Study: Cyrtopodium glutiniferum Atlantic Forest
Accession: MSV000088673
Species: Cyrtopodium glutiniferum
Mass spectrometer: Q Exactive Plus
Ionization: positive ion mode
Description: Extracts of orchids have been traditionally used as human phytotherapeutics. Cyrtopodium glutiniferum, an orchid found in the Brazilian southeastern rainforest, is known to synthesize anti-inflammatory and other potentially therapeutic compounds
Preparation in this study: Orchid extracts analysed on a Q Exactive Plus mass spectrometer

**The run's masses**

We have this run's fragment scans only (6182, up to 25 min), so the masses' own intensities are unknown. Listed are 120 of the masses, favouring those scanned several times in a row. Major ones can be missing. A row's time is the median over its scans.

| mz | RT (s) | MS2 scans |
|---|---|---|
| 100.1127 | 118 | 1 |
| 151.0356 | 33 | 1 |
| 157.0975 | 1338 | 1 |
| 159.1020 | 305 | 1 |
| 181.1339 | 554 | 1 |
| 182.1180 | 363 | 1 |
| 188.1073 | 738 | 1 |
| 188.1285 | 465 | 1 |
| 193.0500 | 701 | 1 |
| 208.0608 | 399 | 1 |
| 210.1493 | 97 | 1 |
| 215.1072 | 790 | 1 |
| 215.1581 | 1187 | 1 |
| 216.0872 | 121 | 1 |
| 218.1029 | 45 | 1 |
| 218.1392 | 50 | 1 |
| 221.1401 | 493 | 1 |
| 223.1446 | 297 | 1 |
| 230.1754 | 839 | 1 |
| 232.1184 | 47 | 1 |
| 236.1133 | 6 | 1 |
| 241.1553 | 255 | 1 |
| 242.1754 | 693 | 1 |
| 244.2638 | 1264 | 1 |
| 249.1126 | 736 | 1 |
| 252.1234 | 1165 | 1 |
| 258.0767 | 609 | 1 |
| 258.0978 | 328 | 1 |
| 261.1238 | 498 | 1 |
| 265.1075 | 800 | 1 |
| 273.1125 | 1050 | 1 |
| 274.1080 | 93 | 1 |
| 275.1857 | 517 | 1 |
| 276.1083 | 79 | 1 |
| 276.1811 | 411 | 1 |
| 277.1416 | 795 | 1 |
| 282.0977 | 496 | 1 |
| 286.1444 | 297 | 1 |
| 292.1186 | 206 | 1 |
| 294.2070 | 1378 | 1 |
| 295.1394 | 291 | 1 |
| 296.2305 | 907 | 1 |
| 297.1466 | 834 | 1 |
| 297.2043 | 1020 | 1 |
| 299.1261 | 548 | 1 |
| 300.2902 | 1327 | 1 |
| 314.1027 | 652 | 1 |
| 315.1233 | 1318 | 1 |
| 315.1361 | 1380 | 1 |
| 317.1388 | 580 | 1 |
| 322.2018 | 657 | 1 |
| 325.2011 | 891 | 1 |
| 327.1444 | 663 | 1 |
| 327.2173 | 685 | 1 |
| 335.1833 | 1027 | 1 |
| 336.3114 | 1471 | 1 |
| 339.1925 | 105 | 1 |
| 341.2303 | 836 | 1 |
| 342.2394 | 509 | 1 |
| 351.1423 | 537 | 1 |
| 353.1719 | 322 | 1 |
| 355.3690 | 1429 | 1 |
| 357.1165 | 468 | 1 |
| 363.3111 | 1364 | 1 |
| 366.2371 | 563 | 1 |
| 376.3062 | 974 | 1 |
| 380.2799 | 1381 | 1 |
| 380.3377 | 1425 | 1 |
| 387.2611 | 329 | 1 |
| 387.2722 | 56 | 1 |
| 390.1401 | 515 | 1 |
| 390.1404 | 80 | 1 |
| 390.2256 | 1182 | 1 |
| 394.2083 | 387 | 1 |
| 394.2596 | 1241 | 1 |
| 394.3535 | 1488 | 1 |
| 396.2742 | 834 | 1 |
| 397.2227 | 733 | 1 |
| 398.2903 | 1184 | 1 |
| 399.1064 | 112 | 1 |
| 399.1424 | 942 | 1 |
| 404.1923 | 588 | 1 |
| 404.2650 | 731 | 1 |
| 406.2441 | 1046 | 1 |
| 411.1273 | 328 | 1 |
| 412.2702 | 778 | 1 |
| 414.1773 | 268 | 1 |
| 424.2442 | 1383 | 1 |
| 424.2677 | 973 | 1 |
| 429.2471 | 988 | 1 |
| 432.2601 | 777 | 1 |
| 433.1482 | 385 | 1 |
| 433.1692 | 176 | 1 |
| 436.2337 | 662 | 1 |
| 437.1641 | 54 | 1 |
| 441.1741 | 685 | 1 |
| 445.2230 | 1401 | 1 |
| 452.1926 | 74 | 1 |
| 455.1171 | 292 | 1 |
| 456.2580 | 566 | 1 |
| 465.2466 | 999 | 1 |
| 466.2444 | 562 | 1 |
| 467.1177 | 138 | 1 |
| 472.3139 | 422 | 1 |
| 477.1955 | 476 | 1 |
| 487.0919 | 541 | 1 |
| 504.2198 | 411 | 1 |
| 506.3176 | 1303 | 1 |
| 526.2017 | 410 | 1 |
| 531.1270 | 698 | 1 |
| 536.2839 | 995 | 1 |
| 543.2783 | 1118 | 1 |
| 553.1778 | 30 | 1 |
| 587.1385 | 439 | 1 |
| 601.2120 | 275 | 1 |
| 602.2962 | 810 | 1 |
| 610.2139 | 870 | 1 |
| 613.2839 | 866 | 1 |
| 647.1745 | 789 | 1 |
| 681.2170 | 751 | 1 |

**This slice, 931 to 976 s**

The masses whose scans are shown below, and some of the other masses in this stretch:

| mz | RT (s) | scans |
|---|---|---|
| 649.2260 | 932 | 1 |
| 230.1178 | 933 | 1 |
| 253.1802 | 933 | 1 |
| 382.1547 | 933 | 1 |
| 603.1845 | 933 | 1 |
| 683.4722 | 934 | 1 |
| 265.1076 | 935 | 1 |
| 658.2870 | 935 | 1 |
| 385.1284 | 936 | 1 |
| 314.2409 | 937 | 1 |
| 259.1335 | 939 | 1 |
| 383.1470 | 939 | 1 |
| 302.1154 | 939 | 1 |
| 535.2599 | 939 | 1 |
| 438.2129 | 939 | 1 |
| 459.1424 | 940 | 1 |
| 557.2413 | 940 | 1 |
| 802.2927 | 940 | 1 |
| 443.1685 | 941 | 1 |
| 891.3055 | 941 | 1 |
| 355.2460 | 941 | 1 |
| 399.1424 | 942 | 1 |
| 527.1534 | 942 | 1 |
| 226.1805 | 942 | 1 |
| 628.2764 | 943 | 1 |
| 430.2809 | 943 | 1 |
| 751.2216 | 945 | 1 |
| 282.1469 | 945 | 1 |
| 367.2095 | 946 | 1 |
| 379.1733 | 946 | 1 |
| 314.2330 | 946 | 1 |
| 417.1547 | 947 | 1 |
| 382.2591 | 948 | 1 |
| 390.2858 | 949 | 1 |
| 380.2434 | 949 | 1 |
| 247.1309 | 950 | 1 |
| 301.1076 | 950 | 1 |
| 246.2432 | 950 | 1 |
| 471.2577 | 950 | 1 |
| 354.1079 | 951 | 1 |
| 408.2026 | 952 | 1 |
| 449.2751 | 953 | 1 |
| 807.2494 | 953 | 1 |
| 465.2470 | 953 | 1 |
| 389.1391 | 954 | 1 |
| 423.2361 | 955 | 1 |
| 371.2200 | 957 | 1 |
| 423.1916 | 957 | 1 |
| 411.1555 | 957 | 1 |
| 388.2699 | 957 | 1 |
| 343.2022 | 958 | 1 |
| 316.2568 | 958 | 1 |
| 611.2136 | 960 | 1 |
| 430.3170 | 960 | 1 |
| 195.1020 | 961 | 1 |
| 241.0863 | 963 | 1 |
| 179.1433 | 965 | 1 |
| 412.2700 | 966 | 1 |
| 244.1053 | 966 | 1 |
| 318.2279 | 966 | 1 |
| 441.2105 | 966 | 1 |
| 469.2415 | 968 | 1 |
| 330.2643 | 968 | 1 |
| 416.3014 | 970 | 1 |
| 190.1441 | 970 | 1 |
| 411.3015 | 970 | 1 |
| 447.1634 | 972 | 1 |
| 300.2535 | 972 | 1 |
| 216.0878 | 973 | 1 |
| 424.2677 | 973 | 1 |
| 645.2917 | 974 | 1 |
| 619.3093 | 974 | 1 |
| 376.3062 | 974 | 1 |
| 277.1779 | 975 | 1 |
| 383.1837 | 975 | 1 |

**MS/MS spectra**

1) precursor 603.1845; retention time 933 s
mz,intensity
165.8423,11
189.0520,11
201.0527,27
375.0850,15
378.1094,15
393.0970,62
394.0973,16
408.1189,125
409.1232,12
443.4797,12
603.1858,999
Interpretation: Ion C31H32NaO11+, likely [M+Na]+ of C31H32O11; structure open. Likely class: 2-arylbenzofuran flavonoids.
Possible structures for C31H32O11 [M+Na]+ (probability):
- COc1cc(C(=O)C(CO)Oc2c(OC)cc(C3Oc4c(OC)cc(C=CC=O)cc4C3CO)cc2OC)ccc1O (in silico), p=0.16
- not listed, p=0.84
Peaks:
- 201.0527: C10H10NaO3+
- 375.0850: C20H16NaO6+
- 378.1094: C20H19NaO6+•
- 393.0970: C20H18NaO7+
- 408.1189: C21H21NaO7+•
- 603.1858: C31H32NaO11+ precursor

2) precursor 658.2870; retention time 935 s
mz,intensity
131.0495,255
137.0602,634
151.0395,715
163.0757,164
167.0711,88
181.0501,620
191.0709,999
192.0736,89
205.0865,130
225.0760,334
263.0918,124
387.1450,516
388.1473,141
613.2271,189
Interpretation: Ion C34H44NO12+, likely [M+NH4]+ of C34H40O12; structure open.
Peaks:
- 131.0495: C9H7O+
- 137.0602: C8H9O2+
- 151.0395: C8H7O3+
- 163.0757: C10H11O2+
- 167.0711: C9H11O3+
- 181.0501: C9H9O4+
- 191.0709: C11H11O3+
- 205.0865: C12H13O3+
- 225.0760: C11H13O5+
- 387.1450: C21H23O7+

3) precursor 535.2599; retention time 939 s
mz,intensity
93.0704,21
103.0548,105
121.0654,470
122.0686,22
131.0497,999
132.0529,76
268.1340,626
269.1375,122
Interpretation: Composition C34H35N2O4+; not identified further.
Peaks:
- 103.0548: C8H7+
- 121.0654: C8H9O+
- 131.0497: C9H7O+
- 268.1340: C17H18NO2+

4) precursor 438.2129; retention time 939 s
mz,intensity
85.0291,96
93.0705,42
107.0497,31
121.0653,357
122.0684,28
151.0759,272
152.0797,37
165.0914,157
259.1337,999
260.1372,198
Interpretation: Ion C22H32NO8+, likely [M+NH4]+ of C22H28O8; structure open.
Possible structures for C22H28O8 [M+NH4]+ (probability):
- COc1cc(CCc2cccc(OC3OC(CO)C(O)C(O)C3O)c2)cc(OC)c1 (in silico), p=0.06
- COc1ccc(CCc2cccc(OC3OC(CO)C(O)C(O)C3O)c2)cc1OC, p=0.06
- not listed, p=0.88
Peaks:
- 85.0291: C4H5O2+
- 93.0705: C7H9+
- 121.0653: C8H9O+
- 151.0759: C9H11O2+
- 165.0914: C10H13O2+
- 259.1337: C16H19O3+

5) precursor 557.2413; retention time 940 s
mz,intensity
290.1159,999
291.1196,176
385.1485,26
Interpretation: Composition C34H34N2NaO4+; not identified further. Another ion of the same compound would help confirm this.
Peaks:
- 290.1159: C17H17NNaO2+

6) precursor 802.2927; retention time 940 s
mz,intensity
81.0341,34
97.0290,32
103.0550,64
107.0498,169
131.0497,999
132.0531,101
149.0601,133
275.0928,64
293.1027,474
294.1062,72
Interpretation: Ion C39H48NO17+, likely [M+NH4]+ of C39H44O17; structure open. Likely class: Organooxygen compounds.
Peaks:
- 103.0550: C8H7+
- 107.0498: C7H7O+
- 131.0497: C9H7O+
- 149.0601: C9H9O2+
- 275.0928: C15H15O5+
- 293.1027: C15H17O6+

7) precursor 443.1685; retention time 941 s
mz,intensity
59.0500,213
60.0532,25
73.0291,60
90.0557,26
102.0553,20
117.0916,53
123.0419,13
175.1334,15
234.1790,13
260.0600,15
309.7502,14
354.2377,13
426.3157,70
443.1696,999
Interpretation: Elutes with scan 4, and together they fit one molecule, C22H28O8, as [M+NH4]+ there and [M+Na]+ here. That would make the ion C22H28NaO8+.
Peaks:
- 59.0500: C3H7O+
- 73.0291: C3H5O2+
- 117.0916: C6H13O2+
- 123.0419: C5H8NaO2+
- 175.1334: C9H19O3+
- 443.1696: C22H28NaO8+ precursor

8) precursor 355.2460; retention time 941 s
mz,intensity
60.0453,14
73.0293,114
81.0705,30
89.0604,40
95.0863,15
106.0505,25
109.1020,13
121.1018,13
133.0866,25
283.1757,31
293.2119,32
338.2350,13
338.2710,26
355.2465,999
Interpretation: Ion C18H36NaO5+, likely [M+Na]+ of C18H36O5; structure open. Another ion of the same compound would help confirm this.
Peaks:
- 73.0293: C3H5O2+
- 81.0705: C6H9+
- 95.0863: C7H11+
- 109.1020: C8H13+
- 121.1018: C9H13+
- 355.2465: C18H36NaO5+ precursor

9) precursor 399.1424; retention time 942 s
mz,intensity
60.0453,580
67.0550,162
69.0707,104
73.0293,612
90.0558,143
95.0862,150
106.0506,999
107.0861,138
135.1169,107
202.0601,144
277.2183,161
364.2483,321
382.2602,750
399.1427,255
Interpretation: Small ions: 107.0861 C8H11+, 106.0506 C3H8NO3+, 95.0862 C7H11+, 90.0558 C3H8NO2+, 73.0293 C3H5O2+, 69.0707 C5H9+, 67.0550 C5H7+. Formula: undetermined. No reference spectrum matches.

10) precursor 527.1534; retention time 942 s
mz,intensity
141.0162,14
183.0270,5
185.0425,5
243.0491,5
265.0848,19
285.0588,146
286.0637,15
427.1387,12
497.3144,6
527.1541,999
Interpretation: Ion C25H28NaO11+, likely [M+Na]+ of C25H28O11; structure open. Likely class: Stilbenes.
Peaks:
- 141.0162: C4H6NaO4+
- 265.0848: C15H14NaO3+
- 285.0588: C10H14NaO8+
- 427.1387: C21H24NaO8+
- 527.1541: C25H28NaO11+ precursor

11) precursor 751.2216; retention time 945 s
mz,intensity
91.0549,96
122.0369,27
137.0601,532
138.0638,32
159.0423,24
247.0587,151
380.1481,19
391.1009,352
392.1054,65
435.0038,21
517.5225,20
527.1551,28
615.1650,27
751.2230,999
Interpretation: Ion C36H40NaO16+, likely [M+Na]+ of C36H40O16; structure open.
Peaks:
- 91.0549: C7H7+
- 137.0601: C8H9O2+
- 159.0423: C8H8NaO2+
- 247.0587: C11H12NaO5+
- 391.1009: C17H20NaO9+
- 435.0038: C12H12NaO16+
- 527.1551: C25H28NaO11+
- 751.2230: C36H40NaO16+ precursor

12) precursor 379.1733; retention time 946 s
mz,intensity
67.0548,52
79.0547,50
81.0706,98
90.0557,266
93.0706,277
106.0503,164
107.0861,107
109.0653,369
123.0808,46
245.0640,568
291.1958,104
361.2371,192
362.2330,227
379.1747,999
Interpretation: Ion C18H28NaO7+, likely [M+Na]+ of C18H28O7; structure open.
Peaks:
- 67.0548: C5H7+
- 79.0547: C6H7+
- 81.0706: C6H9+
- 93.0706: C7H9+
- 107.0861: C8H11+
- 109.0653: C7H9O+
- 123.0808: C8H11O+
- 245.0640: C8H14NaO7+
- 379.1747: C18H28NaO7+ precursor

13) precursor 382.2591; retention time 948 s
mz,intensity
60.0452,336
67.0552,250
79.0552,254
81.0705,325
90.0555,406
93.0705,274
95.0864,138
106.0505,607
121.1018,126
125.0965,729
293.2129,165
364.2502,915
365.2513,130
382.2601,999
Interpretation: Composition C21H36NO5+; not identified further.
Peaks:
- 60.0452: C2H6NO+
- 67.0552: C5H7+
- 79.0552: C6H7+
- 81.0705: C6H9+
- 90.0555: C3H8NO2+
- 93.0705: C7H9+
- 95.0864: C7H11+
- 106.0505: C3H8NO3+
- 121.1018: C9H13+
- 125.0965: C8H13O+
- 293.2129: C18H29O3+ (C3H7NO2 lost)
- 364.2502: C21H34NO4+ (H2O lost)
- 382.2601: C21H36NO5+ precursor

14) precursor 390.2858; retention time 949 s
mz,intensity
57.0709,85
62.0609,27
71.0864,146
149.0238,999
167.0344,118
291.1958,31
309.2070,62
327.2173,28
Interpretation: Ion formula probably C20H40NO6+. This spectrum alone may not be enough to confirm it.
Peaks:
- 57.0709: C4H9+
- 71.0864: C5H11+
- 149.0238: C8H5O3+
- 167.0344: C8H7O4+
- 309.2070: C18H29O4+

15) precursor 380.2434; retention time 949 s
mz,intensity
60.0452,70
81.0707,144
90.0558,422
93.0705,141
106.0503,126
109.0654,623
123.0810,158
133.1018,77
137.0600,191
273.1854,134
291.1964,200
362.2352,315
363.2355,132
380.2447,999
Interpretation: Composition C21H34NO5+; not identified further.
Peaks:
- 60.0452: C2H6NO+
- 81.0707: C6H9+
- 90.0558: C3H8NO2+
- 93.0705: C7H9+
- 106.0503: C3H8NO3+
- 109.0654: C7H9O+
- 123.0810: C8H11O+
- 133.1018: C10H13+
- 137.0600: C8H9O2+
- 273.1854: C18H25O2+
- 291.1964: C18H27O3+ (C3H7NO2 lost)
- 362.2352: C21H32NO4+ (H2O lost)
- 380.2447: C21H34NO5+ precursor

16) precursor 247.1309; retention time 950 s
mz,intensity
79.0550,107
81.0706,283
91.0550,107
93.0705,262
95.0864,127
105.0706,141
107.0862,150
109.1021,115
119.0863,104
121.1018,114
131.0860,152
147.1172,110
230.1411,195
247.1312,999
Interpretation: Composition C13H20NaO3+; not identified further. Another ion of the same compound would help confirm this.
Peaks:
- 79.0550: C6H7+
- 81.0706: C6H9+
- 91.0550: C7H7+
- 93.0705: C7H9+
- 95.0864: C7H11+
- 105.0706: C8H9+
- 107.0862: C8H11+
- 109.1021: C8H13+
- 119.0863: C9H11+
- 121.1018: C9H13+
- 131.0860: C10H11+
- 147.1172: C11H15+
- 247.1312: C13H20NaO3+ precursor

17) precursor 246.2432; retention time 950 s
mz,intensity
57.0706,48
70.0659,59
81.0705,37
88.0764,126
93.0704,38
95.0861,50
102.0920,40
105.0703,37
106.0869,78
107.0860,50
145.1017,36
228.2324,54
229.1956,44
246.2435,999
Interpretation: Composition C14H32NO2+; not identified further.
Peaks:
- 57.0706: C4H9+
- 81.0705: C6H9+
- 93.0704: C7H9+
- 95.0861: C7H11+
- 107.0860: C8H11+
- 228.2324: C14H30NO+ (H2O lost)
- 246.2435: C14H32NO2+ precursor

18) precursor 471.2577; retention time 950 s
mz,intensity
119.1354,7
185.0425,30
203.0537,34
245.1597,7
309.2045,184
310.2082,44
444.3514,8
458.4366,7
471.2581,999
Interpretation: Ion C22H40NaO9+, likely [M+Na]+ of C22H40O9; structure open.
Peaks:
- 185.0425: C6H10NaO5+
- 203.0537: C6H12NaO6+
- 309.2045: C16H30NaO4+
- 471.2581: C22H40NaO9+ precursor

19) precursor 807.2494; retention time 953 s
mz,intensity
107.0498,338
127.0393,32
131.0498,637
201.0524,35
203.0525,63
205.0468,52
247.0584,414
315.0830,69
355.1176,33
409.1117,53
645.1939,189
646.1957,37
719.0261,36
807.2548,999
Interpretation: Ion formula probably C39H44NaO17+.
Peaks:
- 107.0498: C7H7O+
- 127.0393: C6H7O3+
- 131.0498: C9H7O+
- 201.0524: C10H10NaO3+
- 247.0584: C11H12NaO5+
- 355.1176: C18H20NaO6+
- 409.1117: C17H22NaO10+
- 807.2548: C39H44NaO17+ precursor

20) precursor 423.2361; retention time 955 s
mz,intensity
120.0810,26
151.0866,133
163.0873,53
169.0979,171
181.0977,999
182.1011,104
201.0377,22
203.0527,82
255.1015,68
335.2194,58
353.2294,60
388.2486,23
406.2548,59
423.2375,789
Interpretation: Composition C21H36NaO7+; not identified further. Another ion of the same compound would help confirm this.

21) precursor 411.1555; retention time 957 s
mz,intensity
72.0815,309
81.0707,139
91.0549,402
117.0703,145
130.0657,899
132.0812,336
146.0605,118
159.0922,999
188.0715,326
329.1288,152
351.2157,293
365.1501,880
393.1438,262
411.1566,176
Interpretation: Composition C22H23N2O6+; not identified further. Likely class: Carboxylic acids and derivatives.
Peaks:
- 72.0815: C4H10N+
- 81.0707: C6H9+
- 91.0549: C7H7+
- 117.0703: C9H9+
- 130.0657: C9H8N+
- 132.0812: C9H10N+
- 146.0605: C9H8NO+
- 159.0922: C10H11N2+
- 188.0715: C11H10NO2+
- 411.1566: C22H23N2O6+ precursor

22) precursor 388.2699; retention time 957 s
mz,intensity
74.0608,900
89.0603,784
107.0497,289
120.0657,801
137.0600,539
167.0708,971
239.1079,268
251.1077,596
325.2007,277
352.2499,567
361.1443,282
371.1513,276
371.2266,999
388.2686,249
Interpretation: Ion C20H38NO6+, likely [M+H]+ of C20H37NO6; structure open.
Peaks:
- 74.0608: C3H8NO+
- 89.0603: C4H9O2+
- 107.0497: C7H7O+
- 120.0657: C4H10NO3+
- 137.0600: C8H9O2+
- 167.0708: C9H11O3+
- 352.2499: C20H34NO4+ (2 H2O lost)
- 388.2686: C20H38NO6+ precursor

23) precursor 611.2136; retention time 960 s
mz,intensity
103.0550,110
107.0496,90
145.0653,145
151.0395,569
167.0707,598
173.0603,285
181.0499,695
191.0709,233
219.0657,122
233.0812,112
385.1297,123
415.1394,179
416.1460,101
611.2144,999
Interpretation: Composition C32H35O12+; not identified further.
Peaks:
- 103.0550: C8H7+
- 107.0496: C7H7O+
- 145.0653: C10H9O+
- 151.0395: C8H7O3+
- 167.0707: C9H11O3+
- 173.0603: C11H9O2+
- 181.0499: C9H9O4+
- 191.0709: C11H11O3+
- 219.0657: C12H11O4+
- 233.0812: C13H13O4+
- 385.1297: C21H21O7+
- 611.2144: C32H35O12+ precursor

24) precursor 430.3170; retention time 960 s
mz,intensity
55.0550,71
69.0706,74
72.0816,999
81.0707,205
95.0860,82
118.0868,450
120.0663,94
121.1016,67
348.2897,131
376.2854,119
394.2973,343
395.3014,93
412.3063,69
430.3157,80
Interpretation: Ion C23H44NO6+, likely [M+H]+ of C23H43NO6; structure open. Likely class: Carboxylic acids and derivatives.
Peaks:
- 55.0550: C4H7+
- 69.0706: C5H9+
- 72.0816: C4H10N+
- 81.0707: C6H9+
- 95.0860: C7H11+
- 118.0868: C5H12NO2+
- 120.0663: C4H10NO3+
- 121.1016: C9H13+
- 376.2854: C23H38NO3+ (3 H2O lost)
- 394.2973: C23H40NO4+ (2 H2O lost)
- 430.3157: C23H44NO6+ precursor

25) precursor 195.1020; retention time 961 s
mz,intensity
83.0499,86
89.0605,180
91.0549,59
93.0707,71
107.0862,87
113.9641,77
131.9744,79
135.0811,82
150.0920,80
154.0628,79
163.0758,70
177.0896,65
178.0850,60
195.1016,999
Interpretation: Composition C11H15O3+; not identified further.
Possible structures for C11H14O3 [M+H]+ (probability):
- COC(=O)C1=CC(=O)C2CCCCC12, p=0.16
- C=C1CCC2C(C(=O)OC)=COCC12, p=0.07
- not listed, p=0.77
Peaks:
- 83.0499: C5H7O+
- 91.0549: C7H7+
- 93.0707: C7H9+
- 107.0862: C8H11+ (C3H4O3 lost)
- 135.0811: C9H11O+ (C2H4O2 lost)
- 154.0628: C8H10O3+•
- 163.0758: C10H11O2+ (CH4O lost)
- 195.1016: C11H15O3+ precursor

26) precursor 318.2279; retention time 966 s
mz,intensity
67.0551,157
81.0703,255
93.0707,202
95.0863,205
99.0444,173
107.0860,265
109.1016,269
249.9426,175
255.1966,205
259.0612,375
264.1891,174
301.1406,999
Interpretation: Small ions: 109.1016 C8H13+, 107.0860 C8H11+, 99.0444 C5H7O2+, 95.0863 C7H11+, 93.0707 C7H9+, 81.0703 C6H9+, 67.0551 C5H7+. Formula: undetermined. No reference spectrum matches.

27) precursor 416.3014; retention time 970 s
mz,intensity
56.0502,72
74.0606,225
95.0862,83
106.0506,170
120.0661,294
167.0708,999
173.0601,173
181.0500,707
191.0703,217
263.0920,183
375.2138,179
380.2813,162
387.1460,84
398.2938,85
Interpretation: Ion C22H42NO6+, likely [M+H]+ of C22H41NO6; structure open.
Peaks:
- 56.0502: C3H6N+
- 74.0606: C3H8NO+
- 95.0862: C7H11+
- 106.0506: C3H8NO3+
- 120.0661: C4H10NO3+
- 167.0708: C9H11O3+
- 173.0601: C11H9O2+
- 181.0500: C9H9O4+
- 380.2813: C22H38NO4+ (2 H2O lost)

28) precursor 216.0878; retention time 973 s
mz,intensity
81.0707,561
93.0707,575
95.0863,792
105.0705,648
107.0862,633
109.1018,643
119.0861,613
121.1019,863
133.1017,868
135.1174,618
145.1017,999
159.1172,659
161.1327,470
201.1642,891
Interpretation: Small ions: 81.0707 C6H9+. Formula: undetermined. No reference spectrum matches.

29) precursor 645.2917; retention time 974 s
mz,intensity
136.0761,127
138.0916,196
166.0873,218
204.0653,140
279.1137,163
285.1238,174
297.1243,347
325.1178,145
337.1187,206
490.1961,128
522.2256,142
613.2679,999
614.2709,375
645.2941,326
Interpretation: Ion C35H41N4O8+, likely [M+H]+ of C35H40N4O8; structure open.
Peaks:
- 136.0761: C8H10NO+
- 138.0916: C8H12NO+
- 166.0873: C9H12NO2+
- 204.0653: C9H8N4O2+•
- 279.1137: C17H15N2O2+
- 297.1243: C17H17N2O3+
- 325.1178: C15H19NO7+•
- 522.2256: C28H32N3O7+
- 613.2679: C34H37N4O7+ (CH4O lost)
- 645.2941: C35H41N4O8+ precursor

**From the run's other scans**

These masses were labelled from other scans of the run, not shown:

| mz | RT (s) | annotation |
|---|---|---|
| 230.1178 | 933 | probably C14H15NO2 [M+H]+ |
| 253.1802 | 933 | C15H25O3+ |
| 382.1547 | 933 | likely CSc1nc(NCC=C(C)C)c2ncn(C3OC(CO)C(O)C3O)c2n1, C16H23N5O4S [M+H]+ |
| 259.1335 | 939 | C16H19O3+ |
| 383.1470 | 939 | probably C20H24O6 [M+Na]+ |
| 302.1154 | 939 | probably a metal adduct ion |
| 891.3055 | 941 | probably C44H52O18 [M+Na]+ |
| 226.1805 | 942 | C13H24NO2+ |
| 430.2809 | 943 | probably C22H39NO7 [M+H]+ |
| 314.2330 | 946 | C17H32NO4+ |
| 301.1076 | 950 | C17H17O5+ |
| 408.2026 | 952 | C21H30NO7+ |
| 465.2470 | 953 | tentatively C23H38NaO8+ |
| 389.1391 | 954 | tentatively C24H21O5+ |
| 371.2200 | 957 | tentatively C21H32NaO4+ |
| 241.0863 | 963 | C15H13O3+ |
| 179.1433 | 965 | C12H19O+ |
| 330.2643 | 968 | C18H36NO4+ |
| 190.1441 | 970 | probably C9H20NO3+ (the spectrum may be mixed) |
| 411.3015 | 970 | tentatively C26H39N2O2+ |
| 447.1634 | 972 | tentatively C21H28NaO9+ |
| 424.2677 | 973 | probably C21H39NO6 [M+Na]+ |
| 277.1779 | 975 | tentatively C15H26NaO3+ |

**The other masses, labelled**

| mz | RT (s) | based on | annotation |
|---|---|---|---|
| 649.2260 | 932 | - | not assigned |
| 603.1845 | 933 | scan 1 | probably C31H32O11 [M+Na]+ |
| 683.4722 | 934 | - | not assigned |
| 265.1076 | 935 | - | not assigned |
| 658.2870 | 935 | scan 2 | probably C34H40O12 [M+NH4]+ |
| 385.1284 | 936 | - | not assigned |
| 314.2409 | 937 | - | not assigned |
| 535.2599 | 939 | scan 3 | C34H35N2O4+ |
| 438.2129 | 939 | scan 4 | probably C22H28O8 [M+NH4]+ |
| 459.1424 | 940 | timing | probably [M+K]+ of the molecule that gives 438.2129 (C22H28O8) |
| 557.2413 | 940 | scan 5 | probably C34H34N2NaO4+ |
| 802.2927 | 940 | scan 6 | probably C39H44O17 [M+NH4]+ |
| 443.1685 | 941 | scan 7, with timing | probably [M+Na]+ of the molecule that gives 438.2129 (C22H28O8) |
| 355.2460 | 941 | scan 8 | probably C18H36O5 [M+Na]+ |
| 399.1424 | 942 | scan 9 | not assigned |
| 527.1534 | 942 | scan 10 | probably C25H28O11 [M+Na]+ |
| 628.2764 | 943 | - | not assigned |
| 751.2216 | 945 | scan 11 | probably C36H40O16 [M+Na]+ |
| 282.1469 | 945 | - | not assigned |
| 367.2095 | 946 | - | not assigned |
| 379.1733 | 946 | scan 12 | probably C18H28O7 [M+Na]+ |
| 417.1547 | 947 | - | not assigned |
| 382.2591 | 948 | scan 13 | C21H36NO5+ |
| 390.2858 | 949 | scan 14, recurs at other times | tentatively C20H40NO6+ (perhaps background, or a peak's tail) |
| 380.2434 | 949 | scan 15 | C21H34NO5+ |
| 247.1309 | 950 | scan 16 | probably C13H20NaO3+ |
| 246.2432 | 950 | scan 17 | C14H32NO2+ |
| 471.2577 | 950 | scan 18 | probably C22H40O9 [M+Na]+ |
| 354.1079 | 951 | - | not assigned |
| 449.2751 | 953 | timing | probably [M+H]+ of the molecule that gives 471.2577 (C22H40O9) |
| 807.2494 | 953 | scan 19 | tentatively C39H44NaO17+ |
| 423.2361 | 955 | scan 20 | probably C21H36NaO7+ |
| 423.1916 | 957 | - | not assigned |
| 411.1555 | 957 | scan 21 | C22H23N2O6+ |
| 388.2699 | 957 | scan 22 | probably C20H37NO6 [M+H]+ |
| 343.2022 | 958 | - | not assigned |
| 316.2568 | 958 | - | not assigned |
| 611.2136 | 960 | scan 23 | C32H35O12+ |
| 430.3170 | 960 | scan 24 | probably C23H43NO6 [M+H]+ |
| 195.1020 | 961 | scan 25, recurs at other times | C11H15O3+ (perhaps background, or a peak's tail) |
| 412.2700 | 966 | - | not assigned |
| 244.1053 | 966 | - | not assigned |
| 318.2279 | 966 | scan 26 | not assigned |
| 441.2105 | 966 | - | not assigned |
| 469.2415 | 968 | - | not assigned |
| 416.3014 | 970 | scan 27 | probably C22H41NO6 [M+H]+ |
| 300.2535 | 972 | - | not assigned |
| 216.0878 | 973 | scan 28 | not assigned |
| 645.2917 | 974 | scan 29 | probably C35H40N4O8 [M+H]+ |
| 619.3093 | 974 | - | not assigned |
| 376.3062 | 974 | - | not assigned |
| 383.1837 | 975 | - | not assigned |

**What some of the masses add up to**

- At 939 s, 3 masses probably come from one molecule, C22H28O8: 438.2129 [M+NH4]+, 443.1685 [M+Na]+ and 459.1424 [M+K]+.
- At 950 s, 2 masses probably come from one molecule, C22H40O9: 471.2577 [M+Na]+ and 449.2751 [M+H]+.